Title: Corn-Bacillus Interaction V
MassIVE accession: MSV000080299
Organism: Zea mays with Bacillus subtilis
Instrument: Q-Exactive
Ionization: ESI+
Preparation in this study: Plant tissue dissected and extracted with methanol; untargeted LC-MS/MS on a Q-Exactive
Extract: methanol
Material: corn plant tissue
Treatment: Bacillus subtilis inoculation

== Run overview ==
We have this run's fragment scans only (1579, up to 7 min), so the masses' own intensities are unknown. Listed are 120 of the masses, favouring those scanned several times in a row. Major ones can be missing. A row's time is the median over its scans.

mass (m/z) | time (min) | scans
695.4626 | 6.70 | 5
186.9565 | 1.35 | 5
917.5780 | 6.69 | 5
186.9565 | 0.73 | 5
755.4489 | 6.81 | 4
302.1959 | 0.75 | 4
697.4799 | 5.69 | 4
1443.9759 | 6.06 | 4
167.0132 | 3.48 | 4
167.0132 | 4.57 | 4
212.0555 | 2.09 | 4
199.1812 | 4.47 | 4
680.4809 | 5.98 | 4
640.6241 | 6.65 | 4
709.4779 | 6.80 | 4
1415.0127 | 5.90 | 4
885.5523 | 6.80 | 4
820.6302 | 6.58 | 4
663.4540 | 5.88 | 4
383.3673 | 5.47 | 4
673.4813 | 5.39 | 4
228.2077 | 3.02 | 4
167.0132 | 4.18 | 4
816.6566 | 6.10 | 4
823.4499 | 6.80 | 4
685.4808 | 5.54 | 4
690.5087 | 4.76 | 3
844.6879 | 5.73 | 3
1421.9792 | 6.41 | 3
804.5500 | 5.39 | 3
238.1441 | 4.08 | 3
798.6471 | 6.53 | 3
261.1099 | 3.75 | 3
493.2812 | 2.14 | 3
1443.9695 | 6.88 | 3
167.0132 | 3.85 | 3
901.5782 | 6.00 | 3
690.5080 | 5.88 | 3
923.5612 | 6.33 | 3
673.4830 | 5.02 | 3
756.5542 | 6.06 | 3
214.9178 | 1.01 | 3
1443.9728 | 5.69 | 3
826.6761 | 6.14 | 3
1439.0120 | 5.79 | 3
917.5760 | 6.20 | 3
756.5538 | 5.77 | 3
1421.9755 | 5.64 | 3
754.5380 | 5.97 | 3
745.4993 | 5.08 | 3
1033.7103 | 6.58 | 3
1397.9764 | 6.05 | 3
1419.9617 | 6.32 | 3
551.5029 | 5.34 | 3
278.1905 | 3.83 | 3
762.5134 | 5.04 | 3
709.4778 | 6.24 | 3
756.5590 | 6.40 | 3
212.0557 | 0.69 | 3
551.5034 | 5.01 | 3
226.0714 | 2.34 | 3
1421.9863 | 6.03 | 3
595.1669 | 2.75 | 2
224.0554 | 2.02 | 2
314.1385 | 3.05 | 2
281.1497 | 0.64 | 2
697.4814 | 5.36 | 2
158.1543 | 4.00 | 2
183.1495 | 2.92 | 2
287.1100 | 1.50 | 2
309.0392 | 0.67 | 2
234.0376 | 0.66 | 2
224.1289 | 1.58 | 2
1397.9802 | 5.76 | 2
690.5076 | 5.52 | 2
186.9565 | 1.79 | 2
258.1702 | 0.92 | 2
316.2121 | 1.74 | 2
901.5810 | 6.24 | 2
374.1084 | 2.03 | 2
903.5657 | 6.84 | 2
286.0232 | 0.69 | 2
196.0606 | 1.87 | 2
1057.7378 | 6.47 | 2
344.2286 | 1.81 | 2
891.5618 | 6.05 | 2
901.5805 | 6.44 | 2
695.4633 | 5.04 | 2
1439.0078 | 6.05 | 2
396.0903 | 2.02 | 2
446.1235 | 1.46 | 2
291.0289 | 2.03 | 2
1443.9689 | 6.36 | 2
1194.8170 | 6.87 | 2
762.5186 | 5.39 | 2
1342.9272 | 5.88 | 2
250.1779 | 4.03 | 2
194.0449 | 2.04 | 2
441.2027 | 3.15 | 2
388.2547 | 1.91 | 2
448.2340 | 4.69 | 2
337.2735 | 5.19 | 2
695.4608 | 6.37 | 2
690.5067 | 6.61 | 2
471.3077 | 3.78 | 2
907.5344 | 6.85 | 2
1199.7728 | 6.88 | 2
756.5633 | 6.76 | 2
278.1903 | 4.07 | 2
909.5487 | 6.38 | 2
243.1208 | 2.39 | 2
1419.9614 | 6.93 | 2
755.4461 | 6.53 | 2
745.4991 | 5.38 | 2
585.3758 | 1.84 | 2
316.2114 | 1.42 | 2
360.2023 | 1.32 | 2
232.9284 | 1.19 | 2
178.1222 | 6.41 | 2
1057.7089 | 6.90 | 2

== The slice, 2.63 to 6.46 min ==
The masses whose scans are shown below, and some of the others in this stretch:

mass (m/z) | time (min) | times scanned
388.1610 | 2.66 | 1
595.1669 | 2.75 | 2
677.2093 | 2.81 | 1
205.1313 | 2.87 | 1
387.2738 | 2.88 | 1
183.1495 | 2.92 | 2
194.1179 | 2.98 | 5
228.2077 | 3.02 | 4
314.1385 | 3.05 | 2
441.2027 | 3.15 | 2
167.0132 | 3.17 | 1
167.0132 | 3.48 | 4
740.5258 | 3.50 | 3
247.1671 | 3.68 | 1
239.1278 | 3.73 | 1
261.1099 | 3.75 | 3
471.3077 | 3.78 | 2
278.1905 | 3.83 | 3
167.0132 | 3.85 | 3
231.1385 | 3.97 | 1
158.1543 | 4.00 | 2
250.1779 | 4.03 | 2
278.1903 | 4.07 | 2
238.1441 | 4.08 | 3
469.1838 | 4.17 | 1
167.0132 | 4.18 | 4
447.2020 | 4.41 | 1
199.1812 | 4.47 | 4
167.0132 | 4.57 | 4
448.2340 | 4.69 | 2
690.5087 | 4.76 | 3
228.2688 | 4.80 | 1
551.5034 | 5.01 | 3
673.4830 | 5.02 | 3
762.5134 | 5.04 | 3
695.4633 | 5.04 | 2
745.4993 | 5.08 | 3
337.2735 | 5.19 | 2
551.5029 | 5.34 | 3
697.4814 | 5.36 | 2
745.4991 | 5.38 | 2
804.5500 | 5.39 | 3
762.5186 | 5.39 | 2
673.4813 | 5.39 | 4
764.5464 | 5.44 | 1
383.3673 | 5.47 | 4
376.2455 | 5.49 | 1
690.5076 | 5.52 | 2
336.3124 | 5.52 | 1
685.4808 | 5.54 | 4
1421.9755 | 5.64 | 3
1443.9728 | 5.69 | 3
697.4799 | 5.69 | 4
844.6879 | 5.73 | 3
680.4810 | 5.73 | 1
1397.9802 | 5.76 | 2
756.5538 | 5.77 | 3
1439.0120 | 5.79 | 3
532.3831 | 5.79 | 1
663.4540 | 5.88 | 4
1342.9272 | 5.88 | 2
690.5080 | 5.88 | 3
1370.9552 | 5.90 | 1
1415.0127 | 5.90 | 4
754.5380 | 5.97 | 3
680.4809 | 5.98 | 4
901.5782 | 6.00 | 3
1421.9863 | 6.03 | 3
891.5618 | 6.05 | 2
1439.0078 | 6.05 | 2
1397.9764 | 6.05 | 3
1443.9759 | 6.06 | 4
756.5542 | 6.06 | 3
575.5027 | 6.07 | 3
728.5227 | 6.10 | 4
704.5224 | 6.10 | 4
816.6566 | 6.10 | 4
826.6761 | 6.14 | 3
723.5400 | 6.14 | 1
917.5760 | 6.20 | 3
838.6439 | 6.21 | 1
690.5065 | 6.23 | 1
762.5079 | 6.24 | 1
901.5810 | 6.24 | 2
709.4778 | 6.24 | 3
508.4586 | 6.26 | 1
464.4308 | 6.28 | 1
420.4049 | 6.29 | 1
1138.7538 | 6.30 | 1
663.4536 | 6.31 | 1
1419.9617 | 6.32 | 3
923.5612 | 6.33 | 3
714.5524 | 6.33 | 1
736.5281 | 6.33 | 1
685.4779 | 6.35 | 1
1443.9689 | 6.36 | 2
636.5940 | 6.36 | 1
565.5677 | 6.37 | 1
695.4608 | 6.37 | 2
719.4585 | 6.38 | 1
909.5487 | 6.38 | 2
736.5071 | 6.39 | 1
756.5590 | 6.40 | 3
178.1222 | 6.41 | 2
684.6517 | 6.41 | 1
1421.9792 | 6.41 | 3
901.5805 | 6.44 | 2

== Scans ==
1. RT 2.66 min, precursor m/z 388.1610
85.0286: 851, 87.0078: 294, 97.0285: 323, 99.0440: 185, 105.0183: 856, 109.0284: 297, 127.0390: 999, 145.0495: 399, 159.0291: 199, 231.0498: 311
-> C17H26NO9+; most likely C17H22O9 as [M+NH4]+. No structure assigned. Estimated probability 0.99. Likely class: Organooxygen compounds.
Candidates for C17H22O9 [M+NH4]+, with the chance of each: O=C(O)CC(=O)OCC1OC(OCCc2ccccc2)C(O)C(O)C1O (in silico) (0.15) | other (0.85)
Peaks: m/z 231.0498 C9H11O7+ | m/z 159.0291 C6H7O5+ | m/z 145.0495 C6H9O4+ | m/z 127.0390 C6H7O3+ | m/z 109.0284 C6H5O2+ | m/z 105.0183 C3H5O4+ | m/z 99.0440 C5H7O2+ | m/z 97.0285 C5H5O2+ | m/z 87.0078 C3H3O3+ | m/z 85.0286 C4H5O2+

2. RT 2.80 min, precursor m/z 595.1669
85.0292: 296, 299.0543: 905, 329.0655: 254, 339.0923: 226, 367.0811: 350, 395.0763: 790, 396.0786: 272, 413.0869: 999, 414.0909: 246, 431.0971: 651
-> Composition C27H31O15+; not identified further. Estimated probability 1.00.
Peaks: m/z 431.0971 C21H19O10+ | m/z 413.0869 C21H17O9+ | m/z 367.0811 C20H15O7+ | m/z 339.0923 C12H19O11+ | m/z 329.0655 C17H13O7+ | m/z 299.0543 C16H11O6+ | m/z 85.0292 C4H5O2+

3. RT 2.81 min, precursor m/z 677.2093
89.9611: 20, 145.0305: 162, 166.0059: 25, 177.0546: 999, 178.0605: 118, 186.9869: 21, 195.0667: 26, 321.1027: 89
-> helonioside A, COc1cc(C=CC(=O)OCC2OC(CO)(OC3OC(CO)C(O)C(O)C3O)C(OC(=O)C=Cc3ccc(O)c(OC)c3)C2O)ccc1O or a close isomer (C32H38O17, [M+H-H2O]+). Estimated probability 0.95. Likely class: Cinnamic acids and derivatives.
Peaks: m/z 321.1027 C9H21O12+ | m/z 177.0546 C10H9O3+

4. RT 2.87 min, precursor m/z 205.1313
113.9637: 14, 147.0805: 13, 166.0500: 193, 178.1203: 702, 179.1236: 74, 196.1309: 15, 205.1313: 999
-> Composition C10H18N2NaO+; not identified further. Estimated probability 0.94.
Peaks: m/z 205.1313 C10H18N2NaO+ precursor | m/z 178.1203 C9H17NNaO+ (loss of HCN)

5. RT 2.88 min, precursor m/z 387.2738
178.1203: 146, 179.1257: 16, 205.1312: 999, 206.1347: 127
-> Composition C20H36N4NaO2+; not identified further. Estimated probability 0.98.
Peaks: m/z 205.1312 C10H18N2NaO+ | m/z 178.1203 C9H17NNaO+

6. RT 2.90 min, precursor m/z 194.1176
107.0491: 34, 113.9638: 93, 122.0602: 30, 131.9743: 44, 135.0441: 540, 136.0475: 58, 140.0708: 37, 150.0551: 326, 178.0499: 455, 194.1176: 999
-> Composition C11H16NO2+; not identified further. Estimated probability 0.98.
Peaks: m/z 194.1176 C11H16NO2+ precursor | m/z 150.0551 C8H8NO2+ (loss of C3H8) | m/z 140.0708 C7H10NO2+ (loss of C4H6) | m/z 135.0441 C8H7O2+ (loss of C3H9N) | m/z 122.0602 C7H8NO+ (loss of C4H8O) | m/z 107.0491 C7H7O+ (loss of C4H9NO)

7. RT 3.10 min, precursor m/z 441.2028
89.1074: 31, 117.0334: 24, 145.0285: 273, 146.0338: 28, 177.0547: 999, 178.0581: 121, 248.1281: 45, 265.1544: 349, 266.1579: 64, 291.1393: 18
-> Neutral formula C24H28N2O6 ([M+H]+); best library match Diferuloyl putrescine, SMILES COc1cc(C=CC(=O)NCCCCNC(=O)C=Cc2ccc(O)c(OC)c2)ccc1O.
Peaks: m/z 291.1393 C20H19O2+ | m/z 265.1544 C14H21N2O3+ (*NCCCCNC(=O)C=Cc1ccc(O)c(OC)c1) | m/z 248.1281 C14H18NO3+ (*CCCCNC(=O)C=Cc1ccc(O)c(OC)c1) | m/z 177.0547 C10H9O3+ feruloyl acylium | m/z 145.0285 C9H5O2+ | m/z 117.0334 C8H5O+

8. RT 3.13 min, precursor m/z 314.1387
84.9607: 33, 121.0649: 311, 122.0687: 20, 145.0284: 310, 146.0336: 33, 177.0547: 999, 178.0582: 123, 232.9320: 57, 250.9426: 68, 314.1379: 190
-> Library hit: feruloyltyramine; C18H19NO4; [M+H]+; COc1cc(C=CC(O)=NCCc2ccc(O)cc2)ccc1O. Belongs to Phenols.
Peaks: m/z 314.1379 C18H20NO4+ precursor | m/z 177.0547 C10H9O3+ | m/z 145.0284 C9H5O2+ | m/z 121.0649 C8H9O+ (*CCc1ccc(O)cc1)

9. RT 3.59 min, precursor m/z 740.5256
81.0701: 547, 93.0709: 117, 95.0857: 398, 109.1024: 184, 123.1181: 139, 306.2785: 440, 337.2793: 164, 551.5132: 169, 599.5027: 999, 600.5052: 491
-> [M+H]+ of PE 36:4, C41H74NO8P (rule-based lipid annotation).
Peaks: m/z 599.5027 C39H67O4+ | m/z 306.2785 C20H36NO+ | m/z 95.0857 C7H11+ | m/z 93.0709 C7H9+ | m/z 81.0701 C6H9+

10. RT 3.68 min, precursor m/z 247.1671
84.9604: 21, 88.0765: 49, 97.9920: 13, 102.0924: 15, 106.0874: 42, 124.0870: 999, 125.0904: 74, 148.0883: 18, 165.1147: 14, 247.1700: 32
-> Composition C12H19N6+; not identified further. Estimated probability 0.97.
Peaks: m/z 124.0870 C6H10N3+

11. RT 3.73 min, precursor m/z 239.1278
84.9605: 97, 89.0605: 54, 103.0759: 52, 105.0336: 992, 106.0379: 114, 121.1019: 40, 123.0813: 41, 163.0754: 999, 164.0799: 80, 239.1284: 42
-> C13H19O4+; most likely C13H18O4 as [M+H]+. No structure assigned. Estimated probability 0.95.
Candidates for C13H18O4 [M+H]+, with the chance of each: 2-[2-(2-methoxyethoxy)ethoxy]-1-phenylethanone, COCCOCCOCC(=O)c1ccccc1 (0.14) | 1-(2-hydroxypropoxy)propan-2-yl benzoate, CC(O)COCC(C)OC(=O)c1ccccc1 (0.09) | other (0.77)
Peaks: m/z 239.1284 C13H19O4+ precursor | m/z 163.0754 C10H11O2+ (loss of C3H8O2) | m/z 123.0813 C8H11O+ | m/z 121.1019 C9H13+ | m/z 105.0336 C7H5O+ | m/z 103.0759 C5H11O2+ | m/z 89.0605 C4H9O2+

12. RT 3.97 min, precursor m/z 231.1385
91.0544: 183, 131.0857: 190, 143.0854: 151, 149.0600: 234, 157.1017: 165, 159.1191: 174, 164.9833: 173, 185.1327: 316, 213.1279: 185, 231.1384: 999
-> Composition C15H19O2+; not identified further. Estimated probability 1.00.
Peaks: m/z 231.1384 C15H19O2+ precursor | m/z 213.1279 C15H17O+ (loss of H2O) | m/z 185.1327 C14H17+ (loss of CH2O2) | m/z 157.1017 C12H13+ (loss of C3H6O2) | m/z 149.0600 C9H9O2+ (loss of C6H10) | m/z 143.0854 C11H11+ (loss of C4H8O2) | m/z 131.0857 C10H11+ | m/z 91.0544 C7H7+

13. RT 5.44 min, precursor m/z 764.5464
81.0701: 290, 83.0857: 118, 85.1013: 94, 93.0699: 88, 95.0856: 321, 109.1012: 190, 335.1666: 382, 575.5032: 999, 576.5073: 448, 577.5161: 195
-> Tentative composition C40H79NO10P+. Another ion of the same compound would help confirm this. Estimated probability 0.68.
Peaks: m/z 575.5032 C37H67O4+ | m/z 109.1012 C8H13+ | m/z 95.0856 C7H11+ | m/z 93.0699 C7H9+ | m/z 85.1013 C6H13+ | m/z 83.0857 C6H11+ | m/z 81.0701 C6H9+

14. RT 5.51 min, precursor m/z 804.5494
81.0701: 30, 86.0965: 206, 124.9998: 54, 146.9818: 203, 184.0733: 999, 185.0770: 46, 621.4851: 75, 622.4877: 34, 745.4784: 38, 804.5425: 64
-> [M+H]+ of PC 38:7, C46H78NO8P. Estimated probability 0.94.
Peaks: m/z 184.0733 C5H15NO4P+ | m/z 124.9998 C2H6O4P+ | m/z 86.0965 C5H12N+

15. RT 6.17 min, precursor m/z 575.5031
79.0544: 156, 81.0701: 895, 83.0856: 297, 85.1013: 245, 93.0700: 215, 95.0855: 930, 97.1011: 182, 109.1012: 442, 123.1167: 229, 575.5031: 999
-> Tentative composition C37H67O4+.
Peaks: m/z 575.5031 C37H67O4+ precursor | m/z 123.1167 C9H15+ | m/z 109.1012 C8H13+ | m/z 97.1011 C7H13+ | m/z 95.0855 C7H11+ | m/z 93.0700 C7H9+ | m/z 85.1013 C6H13+ | m/z 83.0856 C6H11+ | m/z 81.0701 C6H9+ | m/z 79.0544 C6H7+

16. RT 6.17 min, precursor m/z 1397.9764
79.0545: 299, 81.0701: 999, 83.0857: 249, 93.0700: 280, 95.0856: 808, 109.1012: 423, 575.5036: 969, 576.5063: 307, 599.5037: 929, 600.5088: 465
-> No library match. Formula: undetermined. Small ions: 109.1012 C8H13+, 95.0856 C7H11+, 93.0700 C7H9+, 83.0857 C6H11+, 81.0701 C6H9+, 79.0545 C6H7+.

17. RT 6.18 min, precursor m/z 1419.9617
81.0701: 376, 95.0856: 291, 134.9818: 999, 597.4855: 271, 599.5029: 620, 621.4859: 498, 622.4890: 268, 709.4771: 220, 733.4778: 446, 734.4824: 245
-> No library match. Formula: undetermined. Small ions: 95.0856 C7H11+, 81.0701 C6H9+.

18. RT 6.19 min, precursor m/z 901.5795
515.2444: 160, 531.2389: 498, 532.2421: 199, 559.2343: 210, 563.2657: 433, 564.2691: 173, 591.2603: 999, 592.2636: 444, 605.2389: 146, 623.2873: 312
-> Tentative composition C56H77N4O6+. This scan alone may not settle the call. Estimated probability 0.70.
Candidates for C56H76N4O6 [M+H]+, with the chance of each: C=CC1=C(C)C2=NC1=CC1=NC(=CC3=C(C)C4=C(O)C(OC)(C(=O)OC)C(=C5NC(=C2)C(C)C5CCC(=O)OCC=C(C)CCCC(C)CCCC(C)CCCC(C)C)C4=N3)C(CC)=C1C (0.12) | other (0.88)
Peaks: m/z 623.2873 C36H39N4O6+ | m/z 605.2389 C35H33N4O6+ | m/z 591.2603 C35H35N4O5+ | m/z 563.2657 C34H35N4O4+ | m/z 559.2343 C34H31N4O4+ | m/z 531.2389 C33H31N4O3+

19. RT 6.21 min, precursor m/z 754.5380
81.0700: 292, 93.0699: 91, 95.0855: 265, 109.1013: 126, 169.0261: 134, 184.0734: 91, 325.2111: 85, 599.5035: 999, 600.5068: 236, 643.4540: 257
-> Composition C42H77NO8P+; not identified further. Estimated probability 1.00. Likely class: Glycerophospholipids.
Peaks: m/z 599.5035 C39H67O4+ | m/z 184.0734 C5H15NO4P+ | m/z 169.0261 C4H10O5P+ | m/z 109.1013 C8H13+ | m/z 95.0855 C7H11+ | m/z 93.0699 C7H9+ | m/z 81.0700 C6H9+

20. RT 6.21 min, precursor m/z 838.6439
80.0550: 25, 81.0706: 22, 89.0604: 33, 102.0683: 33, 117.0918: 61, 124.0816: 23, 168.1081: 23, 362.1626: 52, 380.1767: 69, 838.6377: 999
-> Tentative composition C46H89NNaO10+. Another ion of the same compound would help confirm this.

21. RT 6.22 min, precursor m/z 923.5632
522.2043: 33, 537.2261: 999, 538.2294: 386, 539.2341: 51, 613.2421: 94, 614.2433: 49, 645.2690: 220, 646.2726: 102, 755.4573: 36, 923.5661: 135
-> Tentative composition C56H76N4NaO6+. Another ion of the same compound would help confirm this. Estimated probability 0.62.
Peaks: m/z 923.5661 C56H76N4NaO6+ precursor | m/z 613.2421 C35H34N4NaO5+

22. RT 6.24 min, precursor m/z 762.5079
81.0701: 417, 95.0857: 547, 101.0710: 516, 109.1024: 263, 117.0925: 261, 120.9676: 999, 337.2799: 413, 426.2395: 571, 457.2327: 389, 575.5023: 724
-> Probably PE 36:4, C41H74NO8P, as [M+Na]+. Another ion of the same compound would help confirm this. Estimated probability 0.80.
Peaks: m/z 457.2327 C21H39NaO7P+ | m/z 120.9676 C2H2O4P+ | m/z 95.0857 C7H11+ | m/z 81.0701 C6H9+

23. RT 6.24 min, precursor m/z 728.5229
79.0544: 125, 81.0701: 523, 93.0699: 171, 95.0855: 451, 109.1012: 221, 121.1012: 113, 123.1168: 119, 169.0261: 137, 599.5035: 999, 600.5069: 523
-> [M+NH4]+ of C40H71O8P; probably CCCCCC=CCC=CCCCCCCCC(=O)OCC(COP(=O)(O)OC)OC(=O)CCCCCCCC=CCC=CCCCCC or a near isomer. Estimated probability 0.72.
Peaks: m/z 599.5035 C39H67O4+ | m/z 169.0261 C4H10O5P+ | m/z 123.1168 C9H15+ | m/z 121.1012 C9H13+ | m/z 109.1012 C8H13+ | m/z 95.0855 C7H11+ | m/z 93.0699 C7H9+ | m/z 81.0701 C6H9+ | m/z 79.0544 C6H7+

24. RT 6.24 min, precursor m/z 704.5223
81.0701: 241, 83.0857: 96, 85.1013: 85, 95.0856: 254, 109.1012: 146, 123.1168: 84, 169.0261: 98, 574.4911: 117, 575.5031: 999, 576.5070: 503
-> [M+NH4]+ of C38H71O8P; a weak lead is CCCCC=CCC=CCCCCCCCC(=O)OC(COC(=O)CCCCCCCCCCCCCCCC)COP(=O)(O)OC or something close to it. Estimated probability 0.52. Likely class: Glycerophospholipids.
Peaks: m/z 575.5031 C37H67O4+ | m/z 169.0261 C4H10O5P+ | m/z 123.1168 C9H15+ | m/z 109.1012 C8H13+ | m/z 95.0856 C7H11+ | m/z 85.1013 C6H13+ | m/z 83.0857 C6H11+ | m/z 81.0701 C6H9+

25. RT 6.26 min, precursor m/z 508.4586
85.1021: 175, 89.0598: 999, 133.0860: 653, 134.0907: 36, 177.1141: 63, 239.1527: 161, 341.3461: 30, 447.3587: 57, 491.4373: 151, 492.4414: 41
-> [M+NH4]+ of C28H58O6; a weak lead is 2-[2-[2-[2-(2-octadecoxyethoxy)ethoxy]ethoxy]ethoxy]ethanol, CCCCCCCCCCCCCCCCCCOCCOCCOCCOCCOCCO or something close to it. Estimated probability 0.59.
Peaks: m/z 85.1021 C6H13+

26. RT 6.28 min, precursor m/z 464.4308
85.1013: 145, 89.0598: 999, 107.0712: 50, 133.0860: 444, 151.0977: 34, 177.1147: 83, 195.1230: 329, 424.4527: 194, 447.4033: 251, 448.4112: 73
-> [M+NH4]+ of C26H54O5; a weak lead is 2-[2-[2-(2-octadecoxyethoxy)ethoxy]ethoxy]ethanol, CCCCCCCCCCCCCCCCCCOCCOCCOCCOCCO or something close to it. Estimated probability 0.68. Likely class: Organooxygen compounds.
Peaks: m/z 447.4033 C26H55O5+ (loss of NH3) | m/z 195.1230 C8H19O5+ | m/z 107.0712 C4H11O3+ | m/z 85.1013 C6H13+

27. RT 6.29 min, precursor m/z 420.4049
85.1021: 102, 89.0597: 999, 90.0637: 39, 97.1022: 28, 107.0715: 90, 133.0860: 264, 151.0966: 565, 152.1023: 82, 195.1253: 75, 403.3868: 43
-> [M+NH4]+ of C24H50O4; a weak lead is 2-[2-(2-octadecoxyethoxy)ethoxy]ethanol, CCCCCCCCCCCCCCCCCCOCCOCCOCCO or something close to it. Estimated probability 0.65. Likely class: Organooxygen compounds.
Peaks: m/z 151.0966 C6H15O4+ | m/z 85.1021 C6H13+

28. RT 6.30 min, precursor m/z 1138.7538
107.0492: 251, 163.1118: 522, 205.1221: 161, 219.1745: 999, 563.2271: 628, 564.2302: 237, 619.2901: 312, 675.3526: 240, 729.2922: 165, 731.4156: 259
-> Tentative composition C69H104NO12+. Estimated probability 0.55.
Candidates for C69H100O12 [M+NH4]+, with the chance of each: CC(C)(C)c1cc(CCC(=O)OC(OC(=O)CCc2cc(C(C)(C)C)c(O)c(C(C)(C)C)c2)(OC(=O)CCc2cc(C(C)(C)C)c(O)c(C(C)(C)C)c2)OC(=O)CCc2cc(C(C)(C)C)c(O)c(C(C)(C)C)c2)cc(C(C)(C)C)c1O (0.11) | CC(C)(C)c1cc(CCC(=O)OCC(COC(=O)CCc2cc(C(C)(C)C)c(O)c(C(C)(C)C)c2)(COC(=O)CCc2cc(C(C)(C)C)c(O)c(C(C)(C)C)c2)COC(=O)CCc2cc(C(C)(C)C)c(O)c(C(C)(C)C)c2)ccc1O (0.09) | other (0.80)
Peaks: m/z 731.4156 C44H59O9+ | m/z 729.2922 C41H45O12+ | m/z 675.3526 C40H51O9+ | m/z 219.1745 C15H23O+ | m/z 205.1221 C13H17O2+ | m/z 163.1118 C11H15O+ | m/z 107.0492 C7H7O+

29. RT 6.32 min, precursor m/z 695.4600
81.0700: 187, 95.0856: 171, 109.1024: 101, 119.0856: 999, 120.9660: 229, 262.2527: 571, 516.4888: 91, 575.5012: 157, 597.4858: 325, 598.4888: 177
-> Tentative composition C37H69NaO8P+. Estimated probability 0.59.
Peaks: m/z 597.4858 C37H66NaO4+ (loss of H3PO4) | m/z 575.5012 C35H68NaO4+ | m/z 119.0856 C9H11+ | m/z 95.0856 C7H11+ | m/z 81.0700 C6H9+

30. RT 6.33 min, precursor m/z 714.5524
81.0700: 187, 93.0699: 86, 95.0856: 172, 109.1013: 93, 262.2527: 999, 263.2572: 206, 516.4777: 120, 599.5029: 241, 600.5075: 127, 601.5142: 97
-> A weak lead: HexCer 34:2;O3, C40H75NO9, [M+H]+. Estimated probability 0.59.
Peaks: m/z 599.5029 C39H67O4+ | m/z 516.4777 C34H62NO2+ | m/z 262.2527 C18H32N+ | m/z 109.1013 C8H13+ | m/z 95.0856 C7H11+ | m/z 93.0699 C7H9+ | m/z 81.0700 C6H9+

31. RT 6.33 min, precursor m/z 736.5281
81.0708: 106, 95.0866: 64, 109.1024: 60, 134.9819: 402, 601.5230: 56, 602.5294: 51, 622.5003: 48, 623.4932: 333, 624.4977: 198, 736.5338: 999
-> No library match. Formula: undetermined.

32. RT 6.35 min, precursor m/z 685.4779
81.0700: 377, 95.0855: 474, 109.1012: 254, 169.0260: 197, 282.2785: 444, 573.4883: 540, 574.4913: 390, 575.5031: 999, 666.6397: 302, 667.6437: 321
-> [M+H]+ of C38H69O8P; a weak lead is CCC=CCC=CCC=CCCCCCCCC(=O)OC(COC(=O)CCCCCCCCCCCCCCC)COP(=O)(O)OC or something close to it. Estimated probability 0.50.
Peaks: m/z 575.5031 C37H67O4+ | m/z 573.4883 C37H65O4+ | m/z 169.0260 C4H10O5P+ | m/z 109.1012 C8H13+ | m/z 95.0855 C7H11+ | m/z 81.0700 C6H9+

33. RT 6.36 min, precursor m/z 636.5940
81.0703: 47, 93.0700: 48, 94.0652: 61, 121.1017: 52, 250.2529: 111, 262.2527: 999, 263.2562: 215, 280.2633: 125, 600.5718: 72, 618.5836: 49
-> Composition C40H78NO4+; not identified further. Estimated probability 1.00.
Peaks: m/z 618.5836 C40H76NO3+ (loss of H2O) | m/z 600.5718 C40H74NO2+ (loss of 2 H2O) | m/z 280.2633 C18H34NO+ | m/z 262.2527 C18H32N+ | m/z 250.2529 C17H32N+ | m/z 121.1017 C9H13+ | m/z 94.0652 C6H8N+ | m/z 93.0700 C7H9+ | m/z 81.0703 C6H9+

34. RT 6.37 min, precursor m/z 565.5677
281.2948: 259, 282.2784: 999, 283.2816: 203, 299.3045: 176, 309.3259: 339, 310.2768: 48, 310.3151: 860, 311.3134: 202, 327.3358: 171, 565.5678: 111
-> [M+H]+ of C36H72N2O2; probably N-[2-(hexadecanoylamino)ethyl]octadecanamide, CCCCCCCCCCCCCCCCCC(=O)NCCNC(=O)CCCCCCCCCCCCCCC or a near isomer. Estimated probability 0.73. Likely class: Fatty Acyls.
Peaks: m/z 565.5678 C36H73N2O2+ precursor | m/z 327.3358 C20H43N2O+ | m/z 309.3259 C20H41N2+ | m/z 299.3045 C18H39N2O+ | m/z 282.2784 C18H36NO+ | m/z 281.2948 C18H37N2+

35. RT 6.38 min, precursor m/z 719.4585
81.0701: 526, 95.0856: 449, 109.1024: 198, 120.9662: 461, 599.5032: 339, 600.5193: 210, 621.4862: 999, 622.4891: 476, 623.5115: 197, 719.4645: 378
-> Tentative composition C39H69NaO8P+. Estimated probability 0.55.
Peaks: m/z 719.4645 C39H69NaO8P+ precursor | m/z 621.4862 C39H66NaO4+ (loss of H3PO4) | m/z 599.5032 C37H68NaO4+ | m/z 95.0856 C7H11+ | m/z 81.0701 C6H9+

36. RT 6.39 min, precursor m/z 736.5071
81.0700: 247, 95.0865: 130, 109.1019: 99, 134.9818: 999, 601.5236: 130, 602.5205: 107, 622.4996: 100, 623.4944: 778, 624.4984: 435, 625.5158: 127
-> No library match. Formula: undetermined. Small ions: 109.1019 C8H13+, 81.0700 C6H9+.

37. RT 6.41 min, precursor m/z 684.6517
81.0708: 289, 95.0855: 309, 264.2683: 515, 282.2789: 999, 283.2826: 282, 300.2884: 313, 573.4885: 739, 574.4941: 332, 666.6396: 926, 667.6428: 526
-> Probably Cer 42:0;O4, C42H85NO5, as [M+H]+. Estimated probability 0.72.
Peaks: m/z 666.6396 C42H84NO4+ (loss of H2O) | m/z 300.2884 C18H38NO2+ | m/z 282.2789 C18H36NO+ | m/z 264.2683 C18H34N+ | m/z 95.0855 C7H11+ | m/z 81.0708 C6H9+

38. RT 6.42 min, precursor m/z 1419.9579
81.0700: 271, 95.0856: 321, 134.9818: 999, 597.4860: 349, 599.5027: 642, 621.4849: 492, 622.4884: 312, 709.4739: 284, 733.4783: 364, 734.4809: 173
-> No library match. Formula: undetermined. Small ions: 95.0856 C7H11+, 81.0700 C6H9+.

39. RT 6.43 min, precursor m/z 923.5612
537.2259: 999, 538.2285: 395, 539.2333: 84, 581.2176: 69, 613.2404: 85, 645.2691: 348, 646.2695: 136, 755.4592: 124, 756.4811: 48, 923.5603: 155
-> Tentative composition C56H76N4NaO6+. Another ion of the same compound would help confirm this. Estimated probability 0.61.
Peaks: m/z 923.5603 C56H76N4NaO6+ precursor | m/z 755.4592 C53H59N2O2+ | m/z 613.2404 C35H34N4NaO5+ | m/z 581.2176 C34H30N4NaO4+

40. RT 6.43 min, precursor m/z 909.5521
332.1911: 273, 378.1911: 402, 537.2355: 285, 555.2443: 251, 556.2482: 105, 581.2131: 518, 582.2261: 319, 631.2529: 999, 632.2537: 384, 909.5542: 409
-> Tentative composition C55H74N4NaO6+. Another ion of the same compound would help confirm this. Estimated probability 0.60.
Peaks: m/z 909.5542 C55H74N4NaO6+ precursor | m/z 582.2261 C36H33NNaO5+ | m/z 555.2443 C31H36N2NaO6+ | m/z 537.2355 C31H34N2NaO5+ | m/z 378.1911 C20H28NO6+

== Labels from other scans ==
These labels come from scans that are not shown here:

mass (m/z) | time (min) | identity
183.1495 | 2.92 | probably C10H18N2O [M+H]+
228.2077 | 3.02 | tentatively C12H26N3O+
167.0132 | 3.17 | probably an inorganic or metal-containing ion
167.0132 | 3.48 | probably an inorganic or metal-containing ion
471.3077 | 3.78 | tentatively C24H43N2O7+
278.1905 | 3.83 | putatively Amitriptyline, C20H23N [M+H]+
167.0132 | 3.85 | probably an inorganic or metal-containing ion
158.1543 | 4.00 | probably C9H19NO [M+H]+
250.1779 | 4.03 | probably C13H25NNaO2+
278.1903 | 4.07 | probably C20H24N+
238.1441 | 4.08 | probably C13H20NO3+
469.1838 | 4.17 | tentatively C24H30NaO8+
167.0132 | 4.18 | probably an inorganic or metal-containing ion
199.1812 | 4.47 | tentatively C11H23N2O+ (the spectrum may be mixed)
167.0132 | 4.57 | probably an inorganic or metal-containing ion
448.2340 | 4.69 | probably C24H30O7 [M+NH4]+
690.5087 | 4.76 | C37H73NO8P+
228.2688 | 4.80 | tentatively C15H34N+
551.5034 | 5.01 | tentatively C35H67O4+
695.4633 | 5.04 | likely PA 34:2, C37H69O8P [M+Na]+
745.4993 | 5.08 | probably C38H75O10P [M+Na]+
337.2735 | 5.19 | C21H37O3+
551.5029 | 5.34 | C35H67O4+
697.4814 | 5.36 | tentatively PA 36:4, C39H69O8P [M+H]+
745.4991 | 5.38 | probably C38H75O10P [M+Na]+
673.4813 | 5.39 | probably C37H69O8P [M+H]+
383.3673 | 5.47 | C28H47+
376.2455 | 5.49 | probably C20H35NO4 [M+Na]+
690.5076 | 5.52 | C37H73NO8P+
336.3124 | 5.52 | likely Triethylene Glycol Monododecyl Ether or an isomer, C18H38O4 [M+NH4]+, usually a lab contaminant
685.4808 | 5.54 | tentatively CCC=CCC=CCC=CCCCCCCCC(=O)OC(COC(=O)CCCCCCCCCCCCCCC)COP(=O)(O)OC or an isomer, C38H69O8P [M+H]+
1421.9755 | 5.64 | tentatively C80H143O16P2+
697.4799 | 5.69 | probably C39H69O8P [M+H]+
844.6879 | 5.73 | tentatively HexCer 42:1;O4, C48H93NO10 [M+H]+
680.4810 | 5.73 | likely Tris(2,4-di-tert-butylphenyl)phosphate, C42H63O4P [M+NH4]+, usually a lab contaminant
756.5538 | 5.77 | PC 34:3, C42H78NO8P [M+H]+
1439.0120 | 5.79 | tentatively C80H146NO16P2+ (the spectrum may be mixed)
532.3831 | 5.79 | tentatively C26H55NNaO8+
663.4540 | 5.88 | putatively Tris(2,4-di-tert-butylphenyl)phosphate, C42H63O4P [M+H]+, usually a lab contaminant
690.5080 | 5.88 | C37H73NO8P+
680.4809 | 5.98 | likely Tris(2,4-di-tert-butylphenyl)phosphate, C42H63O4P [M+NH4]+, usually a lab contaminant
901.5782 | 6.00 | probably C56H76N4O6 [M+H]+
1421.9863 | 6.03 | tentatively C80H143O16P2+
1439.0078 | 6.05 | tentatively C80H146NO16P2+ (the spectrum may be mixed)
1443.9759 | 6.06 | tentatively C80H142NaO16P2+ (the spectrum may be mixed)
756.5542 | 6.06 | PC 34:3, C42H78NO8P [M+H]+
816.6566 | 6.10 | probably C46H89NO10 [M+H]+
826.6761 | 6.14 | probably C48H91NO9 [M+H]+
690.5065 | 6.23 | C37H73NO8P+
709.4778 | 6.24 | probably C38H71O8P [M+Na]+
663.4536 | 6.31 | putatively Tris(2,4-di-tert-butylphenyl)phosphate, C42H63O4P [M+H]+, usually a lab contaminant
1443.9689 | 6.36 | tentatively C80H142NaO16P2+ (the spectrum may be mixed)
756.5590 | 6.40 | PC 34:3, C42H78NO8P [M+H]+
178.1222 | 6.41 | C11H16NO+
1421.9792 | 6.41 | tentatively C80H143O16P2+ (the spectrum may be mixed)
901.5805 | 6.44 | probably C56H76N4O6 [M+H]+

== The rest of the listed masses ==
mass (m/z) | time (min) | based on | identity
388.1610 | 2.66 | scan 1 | probably C17H22O9 [M+NH4]+
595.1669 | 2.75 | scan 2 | C27H31O15+
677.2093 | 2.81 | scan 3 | helonioside A or an isomer, C32H38O17 [M+H-H2O]+
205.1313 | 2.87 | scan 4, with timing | probably [M+Na]+ of the molecule that gives 183.1495 (C10H18N2O)
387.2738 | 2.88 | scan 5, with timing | probably [2M+Na]+ of the molecule that gives 183.1495 (C10H18N2O)
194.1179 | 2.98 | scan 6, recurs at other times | C11H16NO2+ (perhaps background, or a peak's tail)
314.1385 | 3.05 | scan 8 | putatively feruloyltyramine, C18H19NO4 [M+H]+
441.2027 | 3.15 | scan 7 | putatively Diferuloyl putrescine, C24H28N2O6 [M+H]+
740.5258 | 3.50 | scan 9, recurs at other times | PE 36:4, C41H74NO8P [M+H]+ (perhaps background, or a peak's tail)
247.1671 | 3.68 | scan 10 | C12H19N6+
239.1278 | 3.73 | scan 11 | probably C13H18O4 [M+H]+
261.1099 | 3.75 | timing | probably [M+Na]+ of the molecule that gives 239.1278 (C13H18O4)
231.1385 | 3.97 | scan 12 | C15H19O2+
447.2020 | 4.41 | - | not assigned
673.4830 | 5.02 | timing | probably [M+H]+ of the molecule that gives 695.4633 (likely PA 34:2)
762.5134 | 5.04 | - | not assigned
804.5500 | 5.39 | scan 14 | PC 38:7, C46H78NO8P [M+H]+
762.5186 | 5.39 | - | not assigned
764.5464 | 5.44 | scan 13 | tentatively C40H79NO10P+
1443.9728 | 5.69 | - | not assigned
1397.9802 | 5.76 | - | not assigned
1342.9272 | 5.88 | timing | probably [2M+NH4]+ of the molecule that gives 663.4540 (putatively Tris(2,4-di-tert-butylphenyl)phosphate), usually a lab contaminant
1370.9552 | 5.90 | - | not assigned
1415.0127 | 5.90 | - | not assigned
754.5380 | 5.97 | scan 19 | C42H77NO8P+
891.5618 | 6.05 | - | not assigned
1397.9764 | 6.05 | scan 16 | not assigned
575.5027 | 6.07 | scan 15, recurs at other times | tentatively C37H67O4+ (perhaps background, or a peak's tail)
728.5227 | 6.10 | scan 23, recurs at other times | likely CCCCCC=CCC=CCCCCCCCC(=O)OCC(COP(=O)(O)OC)OC(=O)CCCCCCCC=CCC=CCCCCC or an isomer, C40H71O8P [M+NH4]+ (perhaps background, or a peak's tail)
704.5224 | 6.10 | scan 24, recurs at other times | tentatively CCCCC=CCC=CCCCCCCCC(=O)OC(COC(=O)CCCCCCCCCCCCCCCC)COP(=O)(O)OC or an isomer, C38H71O8P [M+NH4]+ (perhaps background, or a peak's tail)
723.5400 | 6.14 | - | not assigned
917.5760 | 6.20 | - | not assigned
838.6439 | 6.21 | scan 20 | tentatively C46H89NNaO10+
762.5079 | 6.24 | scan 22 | likely PE 36:4, C41H74NO8P [M+Na]+
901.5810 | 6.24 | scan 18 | tentatively C56H77N4O6+
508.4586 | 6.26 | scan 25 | tentatively 2-[2-[2-[2-(2-octadecoxyethoxy)ethoxy]ethoxy]ethoxy]ethanol or an isomer, C28H58O6 [M+NH4]+, usually a lab contaminant
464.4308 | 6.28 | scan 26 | tentatively 2-[2-[2-(2-octadecoxyethoxy)ethoxy]ethoxy]ethanol or an isomer, C26H54O5 [M+NH4]+, usually a lab contaminant
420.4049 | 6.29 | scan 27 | tentatively 2-[2-(2-octadecoxyethoxy)ethoxy]ethanol or an isomer, C24H50O4 [M+NH4]+, usually a lab contaminant
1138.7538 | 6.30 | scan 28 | tentatively C69H104NO12+
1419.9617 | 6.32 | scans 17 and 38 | not assigned
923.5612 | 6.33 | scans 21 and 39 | tentatively C56H76N4NaO6+
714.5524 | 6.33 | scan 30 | tentatively HexCer 34:2;O3, C40H75NO9 [M+H]+
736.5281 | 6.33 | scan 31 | not assigned
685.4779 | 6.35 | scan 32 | tentatively CCC=CCC=CCC=CCCCCCCCC(=O)OC(COC(=O)CCCCCCCCCCCCCCC)COP(=O)(O)OC or an isomer, C38H69O8P [M+H]+
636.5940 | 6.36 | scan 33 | C40H78NO4+
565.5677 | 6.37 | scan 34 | likely N-[2-(hexadecanoylamino)ethyl]octadecanamide or an isomer, C36H72N2O2 [M+H]+, usually a lab contaminant
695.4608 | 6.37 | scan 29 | tentatively C37H69NaO8P+
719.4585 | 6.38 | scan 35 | tentatively C39H69NaO8P+
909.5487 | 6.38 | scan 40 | tentatively C55H74N4NaO6+
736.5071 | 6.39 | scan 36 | not assigned
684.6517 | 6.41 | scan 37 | likely Cer 42:0;O4, C42H85NO5 [M+H]+

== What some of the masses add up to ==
- At 2.92 min, 3 masses probably come from one molecule, C10H18N2O: 183.1495 [M+H]+, 205.1313 [M+Na]+ and 387.2738 [2M+Na]+.
- At 3.73 min, 2 masses probably come from one molecule, C13H18O4: 239.1278 [M+H]+ and 261.1099 [M+Na]+.
- At 5.04 min, 2 masses probably come from one molecule, likely PA 34:2 (C37H69O8P): 695.4633 [M+Na]+ and 673.4830 [M+H]+.
- At 5.88 min, 2 masses probably come from one molecule, putatively Tris(2,4-di-tert-butylphenyl)phosphate (C42H63O4P), usually a lab contaminant: 663.4540 [M+H]+ and 1342.9272 [2M+NH4]+.